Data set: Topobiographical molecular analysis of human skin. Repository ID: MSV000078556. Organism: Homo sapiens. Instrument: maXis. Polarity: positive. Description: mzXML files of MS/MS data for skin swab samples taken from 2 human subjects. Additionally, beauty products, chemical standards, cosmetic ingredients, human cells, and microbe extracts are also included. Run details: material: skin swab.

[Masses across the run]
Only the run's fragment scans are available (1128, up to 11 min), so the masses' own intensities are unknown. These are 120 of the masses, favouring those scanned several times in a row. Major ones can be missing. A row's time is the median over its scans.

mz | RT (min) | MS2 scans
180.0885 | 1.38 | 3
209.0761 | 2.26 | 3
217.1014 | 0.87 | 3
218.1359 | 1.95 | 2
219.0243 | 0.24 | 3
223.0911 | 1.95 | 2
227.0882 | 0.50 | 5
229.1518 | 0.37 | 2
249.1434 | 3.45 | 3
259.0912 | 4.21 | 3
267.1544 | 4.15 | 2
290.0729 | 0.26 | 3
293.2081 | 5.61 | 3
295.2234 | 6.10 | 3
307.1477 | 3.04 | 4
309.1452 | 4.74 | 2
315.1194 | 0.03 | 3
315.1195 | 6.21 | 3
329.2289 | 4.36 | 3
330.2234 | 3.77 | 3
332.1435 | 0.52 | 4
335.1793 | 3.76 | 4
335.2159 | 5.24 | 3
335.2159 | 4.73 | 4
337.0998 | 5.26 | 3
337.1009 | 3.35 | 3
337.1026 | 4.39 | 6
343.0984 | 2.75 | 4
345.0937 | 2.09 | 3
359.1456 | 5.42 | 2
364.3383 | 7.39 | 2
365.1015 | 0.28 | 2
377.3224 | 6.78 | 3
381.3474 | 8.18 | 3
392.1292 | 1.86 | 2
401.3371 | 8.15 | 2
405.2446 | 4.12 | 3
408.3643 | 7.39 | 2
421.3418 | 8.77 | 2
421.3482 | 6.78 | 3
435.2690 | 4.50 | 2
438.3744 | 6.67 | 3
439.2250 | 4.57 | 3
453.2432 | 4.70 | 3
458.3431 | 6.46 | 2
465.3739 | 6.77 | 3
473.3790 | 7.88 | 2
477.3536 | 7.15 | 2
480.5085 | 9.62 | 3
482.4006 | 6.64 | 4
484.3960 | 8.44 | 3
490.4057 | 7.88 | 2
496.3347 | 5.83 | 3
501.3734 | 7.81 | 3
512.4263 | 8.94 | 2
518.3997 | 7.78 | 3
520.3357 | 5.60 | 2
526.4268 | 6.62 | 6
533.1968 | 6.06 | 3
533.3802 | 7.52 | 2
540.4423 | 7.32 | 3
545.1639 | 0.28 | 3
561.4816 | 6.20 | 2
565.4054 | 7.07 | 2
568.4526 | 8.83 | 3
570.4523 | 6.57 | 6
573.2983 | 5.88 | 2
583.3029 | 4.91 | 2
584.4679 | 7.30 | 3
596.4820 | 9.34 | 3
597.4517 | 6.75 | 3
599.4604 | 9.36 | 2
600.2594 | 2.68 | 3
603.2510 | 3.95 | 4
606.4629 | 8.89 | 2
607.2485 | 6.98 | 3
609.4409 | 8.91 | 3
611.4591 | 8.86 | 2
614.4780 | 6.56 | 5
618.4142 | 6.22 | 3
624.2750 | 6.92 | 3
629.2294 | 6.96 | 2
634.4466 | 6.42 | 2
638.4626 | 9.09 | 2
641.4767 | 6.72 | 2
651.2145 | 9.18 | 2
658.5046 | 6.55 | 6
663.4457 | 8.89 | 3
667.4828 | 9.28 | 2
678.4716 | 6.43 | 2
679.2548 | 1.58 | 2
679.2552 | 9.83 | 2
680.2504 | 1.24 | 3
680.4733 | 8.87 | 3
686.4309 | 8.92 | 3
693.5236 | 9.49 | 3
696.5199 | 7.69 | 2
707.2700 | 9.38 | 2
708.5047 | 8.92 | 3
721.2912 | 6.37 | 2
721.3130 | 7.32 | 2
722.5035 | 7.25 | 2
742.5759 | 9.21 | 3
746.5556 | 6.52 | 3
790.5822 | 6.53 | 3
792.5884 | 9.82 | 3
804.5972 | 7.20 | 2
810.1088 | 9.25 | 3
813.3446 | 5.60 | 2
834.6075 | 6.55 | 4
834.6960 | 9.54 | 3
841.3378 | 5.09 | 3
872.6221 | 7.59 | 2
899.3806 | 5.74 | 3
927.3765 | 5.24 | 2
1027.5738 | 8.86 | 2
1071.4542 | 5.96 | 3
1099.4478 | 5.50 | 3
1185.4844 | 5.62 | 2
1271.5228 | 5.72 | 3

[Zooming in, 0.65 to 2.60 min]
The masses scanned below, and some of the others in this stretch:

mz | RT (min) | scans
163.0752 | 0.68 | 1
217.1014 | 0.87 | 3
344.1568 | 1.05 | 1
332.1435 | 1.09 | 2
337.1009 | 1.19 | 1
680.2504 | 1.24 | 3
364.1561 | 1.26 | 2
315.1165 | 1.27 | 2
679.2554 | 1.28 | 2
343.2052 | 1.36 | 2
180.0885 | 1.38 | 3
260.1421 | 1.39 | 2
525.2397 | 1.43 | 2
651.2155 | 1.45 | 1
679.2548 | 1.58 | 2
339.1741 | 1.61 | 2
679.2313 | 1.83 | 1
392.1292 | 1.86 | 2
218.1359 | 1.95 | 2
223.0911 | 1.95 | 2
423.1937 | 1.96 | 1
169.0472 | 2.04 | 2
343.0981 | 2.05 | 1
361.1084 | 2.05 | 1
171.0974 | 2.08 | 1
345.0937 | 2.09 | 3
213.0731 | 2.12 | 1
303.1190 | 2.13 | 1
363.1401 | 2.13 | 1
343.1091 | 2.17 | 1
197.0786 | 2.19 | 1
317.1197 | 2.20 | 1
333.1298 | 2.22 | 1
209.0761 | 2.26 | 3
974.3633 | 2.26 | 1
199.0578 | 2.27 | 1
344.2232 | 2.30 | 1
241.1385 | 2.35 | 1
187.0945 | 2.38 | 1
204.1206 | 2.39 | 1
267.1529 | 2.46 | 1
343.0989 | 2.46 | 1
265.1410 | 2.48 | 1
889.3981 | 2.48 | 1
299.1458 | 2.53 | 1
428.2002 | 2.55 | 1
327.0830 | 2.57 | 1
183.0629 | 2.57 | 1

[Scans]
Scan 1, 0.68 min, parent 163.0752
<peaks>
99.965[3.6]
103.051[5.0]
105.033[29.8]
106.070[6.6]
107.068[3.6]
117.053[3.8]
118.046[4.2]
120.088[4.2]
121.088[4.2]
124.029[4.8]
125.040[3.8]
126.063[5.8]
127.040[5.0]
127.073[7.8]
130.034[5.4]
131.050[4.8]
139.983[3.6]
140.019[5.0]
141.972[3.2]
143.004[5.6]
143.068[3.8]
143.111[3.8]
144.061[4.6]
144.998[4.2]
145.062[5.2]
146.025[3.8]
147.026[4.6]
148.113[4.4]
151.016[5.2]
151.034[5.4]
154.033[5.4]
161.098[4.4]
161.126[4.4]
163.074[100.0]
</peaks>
Best ion formula, uncertain: C10H11O2+. May be an in-source fragment.

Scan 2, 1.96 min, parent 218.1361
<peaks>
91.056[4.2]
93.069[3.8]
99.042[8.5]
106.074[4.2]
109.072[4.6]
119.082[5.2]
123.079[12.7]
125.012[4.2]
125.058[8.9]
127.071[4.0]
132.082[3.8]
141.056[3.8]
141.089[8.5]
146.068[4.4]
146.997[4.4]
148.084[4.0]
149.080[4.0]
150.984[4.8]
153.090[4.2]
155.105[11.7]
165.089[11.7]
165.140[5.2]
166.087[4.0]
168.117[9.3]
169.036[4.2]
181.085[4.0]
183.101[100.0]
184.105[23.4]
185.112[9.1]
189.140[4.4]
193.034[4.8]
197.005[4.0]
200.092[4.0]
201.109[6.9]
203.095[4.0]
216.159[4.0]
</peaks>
C10H20NO4+; most likely C10H16O4 as [M+NH4]+. No structure assigned. This scan alone may not settle the call. Confidence 0.79.
Chance of each structure for C10H16O4 [M+NH4]+:
6,9-dioxo-decanoic acid, CC(=O)CCC(=O)CCCCC(=O)O 0.05
2-[1-(carboxymethyl)cyclohexyl]acetic acid, O=C(O)CC1(CC(=O)O)CCCCC1 0.03
CC12CCC3(C)C(C)(OOC3(C)O1)O2 0.03
none of these 0.89
Fragment ions:
201.109 C10H17O4+ (loss of NH3)
183.101 C10H15O3+ (loss of H2O + NH3)
166.087 C9H12NO2+
165.089 C10H13O2+ (loss of 2 H2O + NH3)
155.105 C9H15O2+ (loss of CH5NO2)
153.090 C9H13O2+
149.080 C6H13O4+ (loss of C4H7N)
141.089 C8H13O2+ (loss of C2H7NO2)
125.058 C7H9O2+
123.079 C8H11O+
99.042 C5H7O2+

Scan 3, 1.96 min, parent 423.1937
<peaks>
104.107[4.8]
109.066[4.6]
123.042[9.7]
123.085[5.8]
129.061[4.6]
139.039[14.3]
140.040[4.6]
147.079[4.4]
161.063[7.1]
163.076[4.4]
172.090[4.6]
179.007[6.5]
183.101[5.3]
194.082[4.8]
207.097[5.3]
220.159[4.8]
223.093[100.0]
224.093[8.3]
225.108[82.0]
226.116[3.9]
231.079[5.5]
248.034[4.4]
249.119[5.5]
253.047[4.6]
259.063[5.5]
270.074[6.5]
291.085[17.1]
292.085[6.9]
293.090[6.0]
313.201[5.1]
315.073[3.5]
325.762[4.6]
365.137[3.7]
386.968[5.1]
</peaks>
Appears at about the same time as scan 2, and together they fit one molecule, C10H16O4, as [M+NH4]+ there and [2M+Na]+ here. That would make the ion C20H32NaO8+.
Fragment ions:
313.201 C17H29O5+
291.085 C13H16NaO6+
225.108 C10H18NaO4+
207.097 C10H16NaO3+
183.101 C10H15O3+
163.076 C10H11O2+
139.039 C7H7O3+
109.066 C7H9O+

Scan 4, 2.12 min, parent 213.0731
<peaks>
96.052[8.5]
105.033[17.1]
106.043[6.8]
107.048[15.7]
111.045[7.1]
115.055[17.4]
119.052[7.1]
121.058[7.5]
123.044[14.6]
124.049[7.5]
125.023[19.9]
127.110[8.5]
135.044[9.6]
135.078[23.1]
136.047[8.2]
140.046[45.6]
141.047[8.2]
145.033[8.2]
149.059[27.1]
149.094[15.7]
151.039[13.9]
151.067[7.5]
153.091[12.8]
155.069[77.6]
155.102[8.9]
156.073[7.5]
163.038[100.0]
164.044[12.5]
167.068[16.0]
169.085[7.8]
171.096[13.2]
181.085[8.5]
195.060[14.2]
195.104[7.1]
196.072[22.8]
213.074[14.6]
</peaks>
Best ion formula, uncertain: C10H13O5+. Confidence 0.68.
Fragment ions:
213.074 precursor
169.085 C9H13O3+ (loss of CO2)
167.068 C9H11O3+ (loss of CH2O2)
163.038 C9H7O3+
155.069 C8H11O3+ (loss of C2H2O2)
151.039 C8H7O3+ (loss of C2H6O2)
149.059 C9H9O2+ (loss of CH2O2 + H2O)
135.044 C8H7O2+ (loss of C2H6O3)
125.023 C6H5O3+ (loss of C4H8O2)
123.044 C7H7O2+ (loss of C3H6O3)
115.055 C9H7+
111.045 C6H7O2+
107.048 C7H7O+
105.033 C7H5O+

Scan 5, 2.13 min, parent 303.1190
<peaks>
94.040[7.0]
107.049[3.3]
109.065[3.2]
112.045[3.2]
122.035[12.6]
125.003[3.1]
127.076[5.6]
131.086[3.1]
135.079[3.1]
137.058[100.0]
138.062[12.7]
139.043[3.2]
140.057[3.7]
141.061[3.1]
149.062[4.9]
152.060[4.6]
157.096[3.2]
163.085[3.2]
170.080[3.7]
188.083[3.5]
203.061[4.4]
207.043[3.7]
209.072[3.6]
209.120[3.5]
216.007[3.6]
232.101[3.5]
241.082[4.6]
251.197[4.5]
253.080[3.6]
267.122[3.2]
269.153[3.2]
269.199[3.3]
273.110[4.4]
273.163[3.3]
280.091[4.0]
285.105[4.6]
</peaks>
Best ion formula, uncertain: C17H19O5+. This scan alone may not settle the call. Confidence 0.69.
Chance of each structure for C17H18O5 [M+H]+:
COc1ccc(CCC(=O)c2c(O)cc(C)cc2O)cc1O 0.09
1,3-bis(4-hydroxy-3-methoxyphenyl)propan-2-one, COc1cc(CC(=O)Cc2ccc(O)c(OC)c2)ccc1O 0.04
none of these 0.87
Fragment ions:
273.110 C16H17O4+ (loss of CH2O)
241.082 C15H13O3+ (loss of C2H6O2)
137.058 C8H9O2+
127.076 C7H11O2+

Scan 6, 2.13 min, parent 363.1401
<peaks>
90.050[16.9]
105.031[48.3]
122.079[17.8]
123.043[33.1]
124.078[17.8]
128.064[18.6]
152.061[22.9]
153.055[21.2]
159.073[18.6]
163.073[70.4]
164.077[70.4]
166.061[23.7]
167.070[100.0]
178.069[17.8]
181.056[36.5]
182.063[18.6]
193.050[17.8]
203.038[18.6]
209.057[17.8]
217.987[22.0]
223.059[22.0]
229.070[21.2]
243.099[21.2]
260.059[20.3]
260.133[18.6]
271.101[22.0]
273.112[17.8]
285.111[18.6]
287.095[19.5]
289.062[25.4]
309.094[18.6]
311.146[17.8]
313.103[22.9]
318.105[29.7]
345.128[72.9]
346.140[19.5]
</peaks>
Best ion formula, uncertain: C19H23O7+. This scan alone may not settle the call. Confidence 0.73.
Fragment ions:
345.128 C19H21O6+ (loss of H2O)
313.103 C18H17O5+
309.094 C15H17O7+ (loss of C4H6)
285.111 C17H17O4+ (loss of C2H6O3)
273.112 C16H17O4+ (loss of C3H6O3)
243.099 C15H15O3+
229.070 C10H13O6+
223.059 C11H11O5+
193.050 C10H9O4+
167.070 C9H11O3+
163.073 C10H11O2+
153.055 C8H9O3+
123.043 C7H7O2+

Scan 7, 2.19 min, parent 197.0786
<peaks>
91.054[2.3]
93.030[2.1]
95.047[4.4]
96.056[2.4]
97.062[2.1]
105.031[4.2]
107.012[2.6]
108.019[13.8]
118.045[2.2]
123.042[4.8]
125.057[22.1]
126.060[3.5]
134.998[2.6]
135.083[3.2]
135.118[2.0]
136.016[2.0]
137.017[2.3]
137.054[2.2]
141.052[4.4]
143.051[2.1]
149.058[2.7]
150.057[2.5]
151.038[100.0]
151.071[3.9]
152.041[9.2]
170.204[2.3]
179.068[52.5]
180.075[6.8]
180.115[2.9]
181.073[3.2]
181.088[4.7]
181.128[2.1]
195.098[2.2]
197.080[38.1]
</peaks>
Tentatively beta-Hydroxypropiovanillone, COc1cc(C(=O)CCO)ccc1O (C10H12O4, [M+H]+). Confidence 0.55. Likely class: Organooxygen compounds.
Chance of each structure for C10H12O4 [M+H]+:
beta-Hydroxypropiovanillone, COc1cc(C(=O)CCO)ccc1O 0.55
3-hydroxy-1-(3-hydroxy-4-methoxyphenyl)propan-1-one, COc1ccc(C(=O)CCO)cc1O 0.03
none of these 0.42
Fragment ions:
197.080 precursor
179.068 C10H11O3+ (loss of H2O)
151.038 C8H7O3+ (loss of C2H6O)
141.052 C7H9O3+ (loss of C3H4O)
125.057 C7H9O2+ (loss of C3H4O2)
123.042 C7H7O2+ (loss of C3H6O2)
105.031 C7H5O+ (loss of C3H8O3)
95.047 C6H7O+

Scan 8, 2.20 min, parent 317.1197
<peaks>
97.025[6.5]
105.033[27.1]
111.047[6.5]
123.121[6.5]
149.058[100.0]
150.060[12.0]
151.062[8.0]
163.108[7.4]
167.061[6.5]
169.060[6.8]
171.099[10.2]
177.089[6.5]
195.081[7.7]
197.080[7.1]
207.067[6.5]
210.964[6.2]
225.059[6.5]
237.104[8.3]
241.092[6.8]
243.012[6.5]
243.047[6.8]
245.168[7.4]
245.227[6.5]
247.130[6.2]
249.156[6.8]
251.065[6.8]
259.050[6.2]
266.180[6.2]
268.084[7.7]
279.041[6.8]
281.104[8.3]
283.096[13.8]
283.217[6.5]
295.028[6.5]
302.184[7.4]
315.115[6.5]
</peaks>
C14H21O8+; most likely C14H20O8 as [M+H]+. No structure assigned. This scan alone may not settle the call. Confidence 0.83.
Fragment ions:
243.047 C10H11O7+ (loss of C4H10O)
241.092 C8H17O8+ (loss of C6H4)
225.059 C7H13O8+ (loss of C7H8)
197.080 C10H13O4+
177.089 C11H13O2+
149.058 C9H9O2+
105.033 C7H5O+

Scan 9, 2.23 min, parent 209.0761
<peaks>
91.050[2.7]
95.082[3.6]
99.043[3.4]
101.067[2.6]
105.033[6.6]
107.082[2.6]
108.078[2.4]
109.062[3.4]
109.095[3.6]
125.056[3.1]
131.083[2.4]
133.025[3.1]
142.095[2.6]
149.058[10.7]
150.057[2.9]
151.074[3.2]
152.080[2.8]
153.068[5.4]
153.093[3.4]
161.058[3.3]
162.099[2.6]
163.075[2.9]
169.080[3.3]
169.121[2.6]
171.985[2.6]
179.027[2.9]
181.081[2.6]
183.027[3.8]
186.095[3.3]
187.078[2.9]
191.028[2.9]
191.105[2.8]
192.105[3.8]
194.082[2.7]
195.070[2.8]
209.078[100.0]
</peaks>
Best ion formula, uncertain: C9H14NaO4+. Another ion of the same compound would help confirm this.

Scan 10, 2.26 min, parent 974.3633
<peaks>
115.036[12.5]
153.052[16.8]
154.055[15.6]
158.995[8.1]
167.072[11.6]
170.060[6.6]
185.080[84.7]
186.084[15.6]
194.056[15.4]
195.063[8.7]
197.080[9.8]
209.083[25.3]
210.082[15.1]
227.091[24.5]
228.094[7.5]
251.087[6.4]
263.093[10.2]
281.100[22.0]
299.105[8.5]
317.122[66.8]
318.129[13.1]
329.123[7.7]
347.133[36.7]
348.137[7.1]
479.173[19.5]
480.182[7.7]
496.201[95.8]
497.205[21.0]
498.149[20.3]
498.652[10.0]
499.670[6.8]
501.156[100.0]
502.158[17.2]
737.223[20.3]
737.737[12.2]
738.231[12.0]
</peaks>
C40H64NO26+; most likely C20H30O13 as [2M+NH4]+. No structure assigned. Another ion of the same compound would help confirm this. Confidence 0.76.
Fragment ions:
738.231 C26H44NO23+
347.133 C15H23O9+
329.123 C15H21O8+
317.122 C14H21O8+
299.105 C21H15O2+
281.100 C14H17O6+
227.091 C11H15O5+
197.080 C10H13O4+
195.063 C10H11O4+
185.080 C9H13O4+
170.060 C11H8NO+
153.052 C8H9O3+

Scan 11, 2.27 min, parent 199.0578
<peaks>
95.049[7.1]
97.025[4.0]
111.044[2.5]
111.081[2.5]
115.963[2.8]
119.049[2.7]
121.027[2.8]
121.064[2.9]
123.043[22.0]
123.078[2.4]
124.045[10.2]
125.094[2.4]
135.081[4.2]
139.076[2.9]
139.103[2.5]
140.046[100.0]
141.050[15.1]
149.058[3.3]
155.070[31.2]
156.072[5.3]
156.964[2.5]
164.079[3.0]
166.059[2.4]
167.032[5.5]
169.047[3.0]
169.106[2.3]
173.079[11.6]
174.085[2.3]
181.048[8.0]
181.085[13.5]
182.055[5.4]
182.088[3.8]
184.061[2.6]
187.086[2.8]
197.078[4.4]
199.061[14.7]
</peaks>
Tentatively Syringic acid, COc1cc(C(=O)O)cc(OC)c1O or a related isomer (C9H10O5, [M+H]+). Confidence 0.64. Likely class: Benzene and substituted derivatives.
Chance of each structure for C9H10O5 [M+H]+:
Syringic acid, COc1cc(C(=O)O)cc(OC)c1O 0.32
3-Hydroxy-4,5-dimethoxybenzoic acid, COc1cc(C(=O)O)cc(O)c1OC 0.20
none of these 0.48
Fragment ions:
199.061 precursor
181.048 C9H9O4+ (loss of H2O)
167.032 C8H7O4+ (loss of CH4O)
155.070 C8H11O3+ (loss of CO2)
123.043 C7H7O2+ (loss of C2H4O3)
95.049 C6H7O+

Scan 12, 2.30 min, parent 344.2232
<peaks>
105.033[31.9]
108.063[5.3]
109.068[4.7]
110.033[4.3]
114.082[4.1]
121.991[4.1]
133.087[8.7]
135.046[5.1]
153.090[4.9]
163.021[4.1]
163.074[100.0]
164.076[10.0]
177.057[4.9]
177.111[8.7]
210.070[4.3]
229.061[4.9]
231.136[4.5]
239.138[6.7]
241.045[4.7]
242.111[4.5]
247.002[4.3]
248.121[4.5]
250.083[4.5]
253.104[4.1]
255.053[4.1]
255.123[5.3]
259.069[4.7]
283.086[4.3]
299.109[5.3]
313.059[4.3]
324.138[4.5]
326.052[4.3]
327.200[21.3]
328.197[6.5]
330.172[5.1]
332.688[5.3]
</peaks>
Best ion formula, uncertain: C21H30NO3+. Confidence 0.57.
Fragment ions:
231.136 C15H19O2+
163.074 C10H11O2+
153.090 C9H13O2+
108.063 C3H10NO3+
105.033 C7H5O+

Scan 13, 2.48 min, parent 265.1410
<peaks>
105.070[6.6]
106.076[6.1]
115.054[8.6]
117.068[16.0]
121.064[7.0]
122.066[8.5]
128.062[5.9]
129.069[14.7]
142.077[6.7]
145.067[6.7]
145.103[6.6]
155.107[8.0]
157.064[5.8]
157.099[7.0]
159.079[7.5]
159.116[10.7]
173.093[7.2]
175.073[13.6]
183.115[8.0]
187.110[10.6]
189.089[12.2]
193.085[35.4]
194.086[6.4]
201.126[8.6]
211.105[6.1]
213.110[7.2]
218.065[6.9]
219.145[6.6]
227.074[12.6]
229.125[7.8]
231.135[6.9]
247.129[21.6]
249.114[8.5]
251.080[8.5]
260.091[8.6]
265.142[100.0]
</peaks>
Best ion formula, uncertain: C15H21O4+. This scan alone may not settle the call. Confidence 0.78.
Chance of each structure for C15H20O4 [M+H]+:
Michelenolide, C=C1C(=O)OC2C1CCC1(C)OC1CCC1(C)OC21 0.15
14-Hydroxy-Parthenolide, C=C1C(=O)OC2C1CCC(CO)=CCCC1(C)OC21 0.04
none of these 0.81
Fragment ions:
265.142 precursor
247.129 C15H19O3+ (loss of H2O)
213.110 C11H17O4+ (loss of C4H4)
201.126 C14H17O+ (loss of CH2O2 + H2O)
193.085 C11H13O3+ (loss of C4H8O)
189.089 C12H13O2+ (loss of C3H8O2)
187.110 C13H15O+ (loss of C2H6O3)
183.115 C14H15+
175.073 C11H11O2+ (loss of C4H10O2)
159.116 C12H15+
159.079 C11H11O+
157.099 C12H13+
155.107 C9H15O2+
129.069 C10H9+
121.064 C8H9O+
117.068 C9H9+
115.054 C9H7+
105.070 C8H9+

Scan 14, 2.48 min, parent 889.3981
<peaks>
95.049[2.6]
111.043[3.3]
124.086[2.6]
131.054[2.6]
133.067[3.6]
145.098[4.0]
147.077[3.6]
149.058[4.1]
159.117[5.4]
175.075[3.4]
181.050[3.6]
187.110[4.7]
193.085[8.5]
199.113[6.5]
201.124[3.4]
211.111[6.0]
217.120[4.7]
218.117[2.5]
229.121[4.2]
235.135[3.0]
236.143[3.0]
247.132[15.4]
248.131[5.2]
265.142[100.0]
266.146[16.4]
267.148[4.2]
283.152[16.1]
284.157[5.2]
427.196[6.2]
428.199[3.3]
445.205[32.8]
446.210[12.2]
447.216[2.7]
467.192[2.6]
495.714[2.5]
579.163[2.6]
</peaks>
Best ion formula, uncertain: C42H65O20+. Confidence 0.68.
Fragment ions:
445.205 C21H33O10+
427.196 C21H31O9+
283.152 C15H23O5+
265.142 C15H21O4+
247.132 C15H19O3+
229.121 C15H17O2+
217.120 C14H17O2+
211.111 C15H15O+
193.085 C11H13O3+
187.110 C13H15O+
159.117 C12H15+
149.058 C9H9O2+

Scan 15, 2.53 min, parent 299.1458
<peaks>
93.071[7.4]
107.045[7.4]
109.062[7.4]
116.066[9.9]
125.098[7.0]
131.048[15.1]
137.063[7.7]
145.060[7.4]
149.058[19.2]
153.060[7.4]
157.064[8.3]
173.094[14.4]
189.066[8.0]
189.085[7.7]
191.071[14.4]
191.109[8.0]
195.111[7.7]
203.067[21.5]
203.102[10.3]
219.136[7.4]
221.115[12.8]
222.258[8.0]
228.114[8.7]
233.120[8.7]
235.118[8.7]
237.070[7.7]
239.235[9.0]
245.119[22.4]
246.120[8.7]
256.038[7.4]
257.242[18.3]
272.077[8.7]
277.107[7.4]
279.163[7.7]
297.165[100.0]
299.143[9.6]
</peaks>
Best ion formula, uncertain: C15H23O6+. This scan alone may not settle the call. Much of the strong signal is not assigned to this ion.

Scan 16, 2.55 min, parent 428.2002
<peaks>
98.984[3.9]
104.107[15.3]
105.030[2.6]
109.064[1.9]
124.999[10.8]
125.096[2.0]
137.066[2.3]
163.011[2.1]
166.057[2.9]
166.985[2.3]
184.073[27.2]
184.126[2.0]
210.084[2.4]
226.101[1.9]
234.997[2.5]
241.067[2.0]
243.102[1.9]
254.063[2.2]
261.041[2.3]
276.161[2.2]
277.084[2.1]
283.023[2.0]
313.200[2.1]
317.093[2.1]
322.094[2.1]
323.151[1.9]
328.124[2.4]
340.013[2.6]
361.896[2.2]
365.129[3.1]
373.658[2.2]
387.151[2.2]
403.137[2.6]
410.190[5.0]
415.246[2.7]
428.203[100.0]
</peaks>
Tentatively the lipid LPC 9:1;O2 (C17H34NO9P, [M+H]+). This scan alone may not settle the call. Confidence 0.68.
Fragment ions:
428.203 precursor
410.190 C17H33NO8P+ (loss of H2O)
234.997 C7H8O7P+
125.096 C8H13O+
124.999 C2H6O4P+
109.064 C7H9O+
104.107 C5H14NO+
98.984 H4O4P+

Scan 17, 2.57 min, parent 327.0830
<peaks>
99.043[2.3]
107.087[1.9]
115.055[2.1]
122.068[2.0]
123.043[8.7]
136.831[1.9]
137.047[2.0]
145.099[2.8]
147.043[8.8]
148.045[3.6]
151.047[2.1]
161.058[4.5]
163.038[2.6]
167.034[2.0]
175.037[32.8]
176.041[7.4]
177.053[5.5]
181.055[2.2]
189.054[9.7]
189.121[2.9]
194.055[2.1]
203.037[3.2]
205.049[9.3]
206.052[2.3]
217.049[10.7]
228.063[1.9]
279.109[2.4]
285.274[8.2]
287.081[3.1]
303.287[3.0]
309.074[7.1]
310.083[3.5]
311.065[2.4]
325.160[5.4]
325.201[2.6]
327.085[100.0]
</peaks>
Best ion formula, uncertain: C18H15O6+. This scan alone may not settle the call. Confidence 0.74.
Fragment ions:
327.085 precursor
309.074 C18H13O5+ (loss of H2O)
217.049 C12H9O4+
205.049 C11H9O4+
189.054 C11H9O3+
177.053 C10H9O3+
175.037 C10H7O3+
167.034 C8H7O4+
163.038 C9H7O3+
161.058 C10H9O2+
147.043 C9H7O2+
123.043 C7H7O2+
115.055 C9H7+
99.043 C5H7O2+

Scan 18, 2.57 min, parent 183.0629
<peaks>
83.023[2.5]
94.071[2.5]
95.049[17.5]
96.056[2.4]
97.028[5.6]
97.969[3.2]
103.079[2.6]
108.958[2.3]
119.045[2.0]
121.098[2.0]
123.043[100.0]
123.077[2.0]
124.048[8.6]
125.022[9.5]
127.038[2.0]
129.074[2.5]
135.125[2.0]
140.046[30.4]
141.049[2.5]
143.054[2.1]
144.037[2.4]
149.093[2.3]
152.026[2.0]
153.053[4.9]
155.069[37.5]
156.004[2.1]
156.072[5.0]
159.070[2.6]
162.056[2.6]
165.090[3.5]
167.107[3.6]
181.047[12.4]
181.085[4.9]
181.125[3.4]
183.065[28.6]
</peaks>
Tentatively Syringaldehyde, COc1cc(C=O)cc(OC)c1O (C9H10O4, [M+H]+). Confidence 0.68. Likely class: Phenols.
Chance of each structure for C9H10O4 [M+H]+:
Syringaldehyde, COc1cc(C=O)cc(OC)c1O 0.68
none of these 0.32
Fragment ions:
183.065 precursor
155.069 C8H11O3+ (loss of CO)
153.053 C8H9O3+ (loss of CH2O)
125.022 C6H5O3+ (loss of C3H6O)
123.043 C7H7O2+ (loss of C2H4O2)
97.028 C5H5O2+ (loss of C4H6O2)
95.049 C6H7O+ (loss of C3H4O3)

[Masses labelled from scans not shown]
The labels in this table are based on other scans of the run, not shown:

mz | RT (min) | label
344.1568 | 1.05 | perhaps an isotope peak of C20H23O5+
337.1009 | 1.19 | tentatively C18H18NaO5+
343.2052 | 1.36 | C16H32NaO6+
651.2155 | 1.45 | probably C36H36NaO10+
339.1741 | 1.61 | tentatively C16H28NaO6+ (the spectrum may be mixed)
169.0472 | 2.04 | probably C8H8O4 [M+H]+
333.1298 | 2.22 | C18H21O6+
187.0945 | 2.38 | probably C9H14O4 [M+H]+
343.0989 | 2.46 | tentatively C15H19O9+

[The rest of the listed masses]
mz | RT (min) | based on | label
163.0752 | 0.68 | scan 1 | tentatively C10H11O2+
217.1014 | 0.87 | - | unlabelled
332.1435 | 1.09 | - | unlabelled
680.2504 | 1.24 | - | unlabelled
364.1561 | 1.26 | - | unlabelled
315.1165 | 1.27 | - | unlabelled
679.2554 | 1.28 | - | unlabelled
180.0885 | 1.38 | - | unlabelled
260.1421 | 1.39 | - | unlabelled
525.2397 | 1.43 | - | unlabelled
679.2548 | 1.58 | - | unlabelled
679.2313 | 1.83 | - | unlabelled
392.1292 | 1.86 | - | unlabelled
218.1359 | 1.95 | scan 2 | probably C10H16O4 [M+NH4]+
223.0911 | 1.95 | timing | probably [M+Na]+ of the molecule that gives 218.1359 (C10H16O4)
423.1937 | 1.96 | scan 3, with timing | probably [2M+Na]+ of the molecule that gives 218.1359 (C10H16O4)
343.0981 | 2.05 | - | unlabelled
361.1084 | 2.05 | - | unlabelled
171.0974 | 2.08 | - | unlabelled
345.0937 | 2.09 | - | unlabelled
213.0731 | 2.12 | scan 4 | tentatively C10H13O5+
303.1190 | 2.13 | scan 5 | tentatively C17H19O5+
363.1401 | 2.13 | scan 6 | tentatively C19H23O7+
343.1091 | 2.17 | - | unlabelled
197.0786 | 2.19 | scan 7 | tentatively beta-Hydroxypropiovanillone, C10H12O4 [M+H]+
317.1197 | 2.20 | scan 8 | probably C14H20O8 [M+H]+
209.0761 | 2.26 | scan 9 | tentatively C9H14NaO4+
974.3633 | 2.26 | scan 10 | probably C20H30O13 [2M+NH4]+
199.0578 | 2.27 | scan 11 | tentatively Syringic acid or an isomer, C9H10O5 [M+H]+
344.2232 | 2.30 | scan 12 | tentatively C21H30NO3+
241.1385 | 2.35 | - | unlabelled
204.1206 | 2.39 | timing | probably [M+NH4]+ of the molecule that gives 187.0945 (C9H14O4)
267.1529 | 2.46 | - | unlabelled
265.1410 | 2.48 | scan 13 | tentatively C15H21O4+
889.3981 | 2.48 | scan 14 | tentatively C42H65O20+
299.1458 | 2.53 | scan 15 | tentatively C15H23O6+ (the spectrum may be mixed)
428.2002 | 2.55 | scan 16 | tentatively LPC 9:1;O2, C17H34NO9P [M+H]+
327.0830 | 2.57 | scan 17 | tentatively C18H15O6+
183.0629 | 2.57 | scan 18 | tentatively Syringaldehyde, C9H10O4 [M+H]+

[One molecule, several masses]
- At 1.95 min, 3 masses probably come from one molecule, C10H16O4: 218.1359 [M+NH4]+, 223.0911 [M+Na]+ and 423.1937 [2M+Na]+.
- At 2.38 min, 2 masses probably come from one molecule, C9H14O4: 187.0945 [M+H]+ and 204.1206 [M+NH4]+.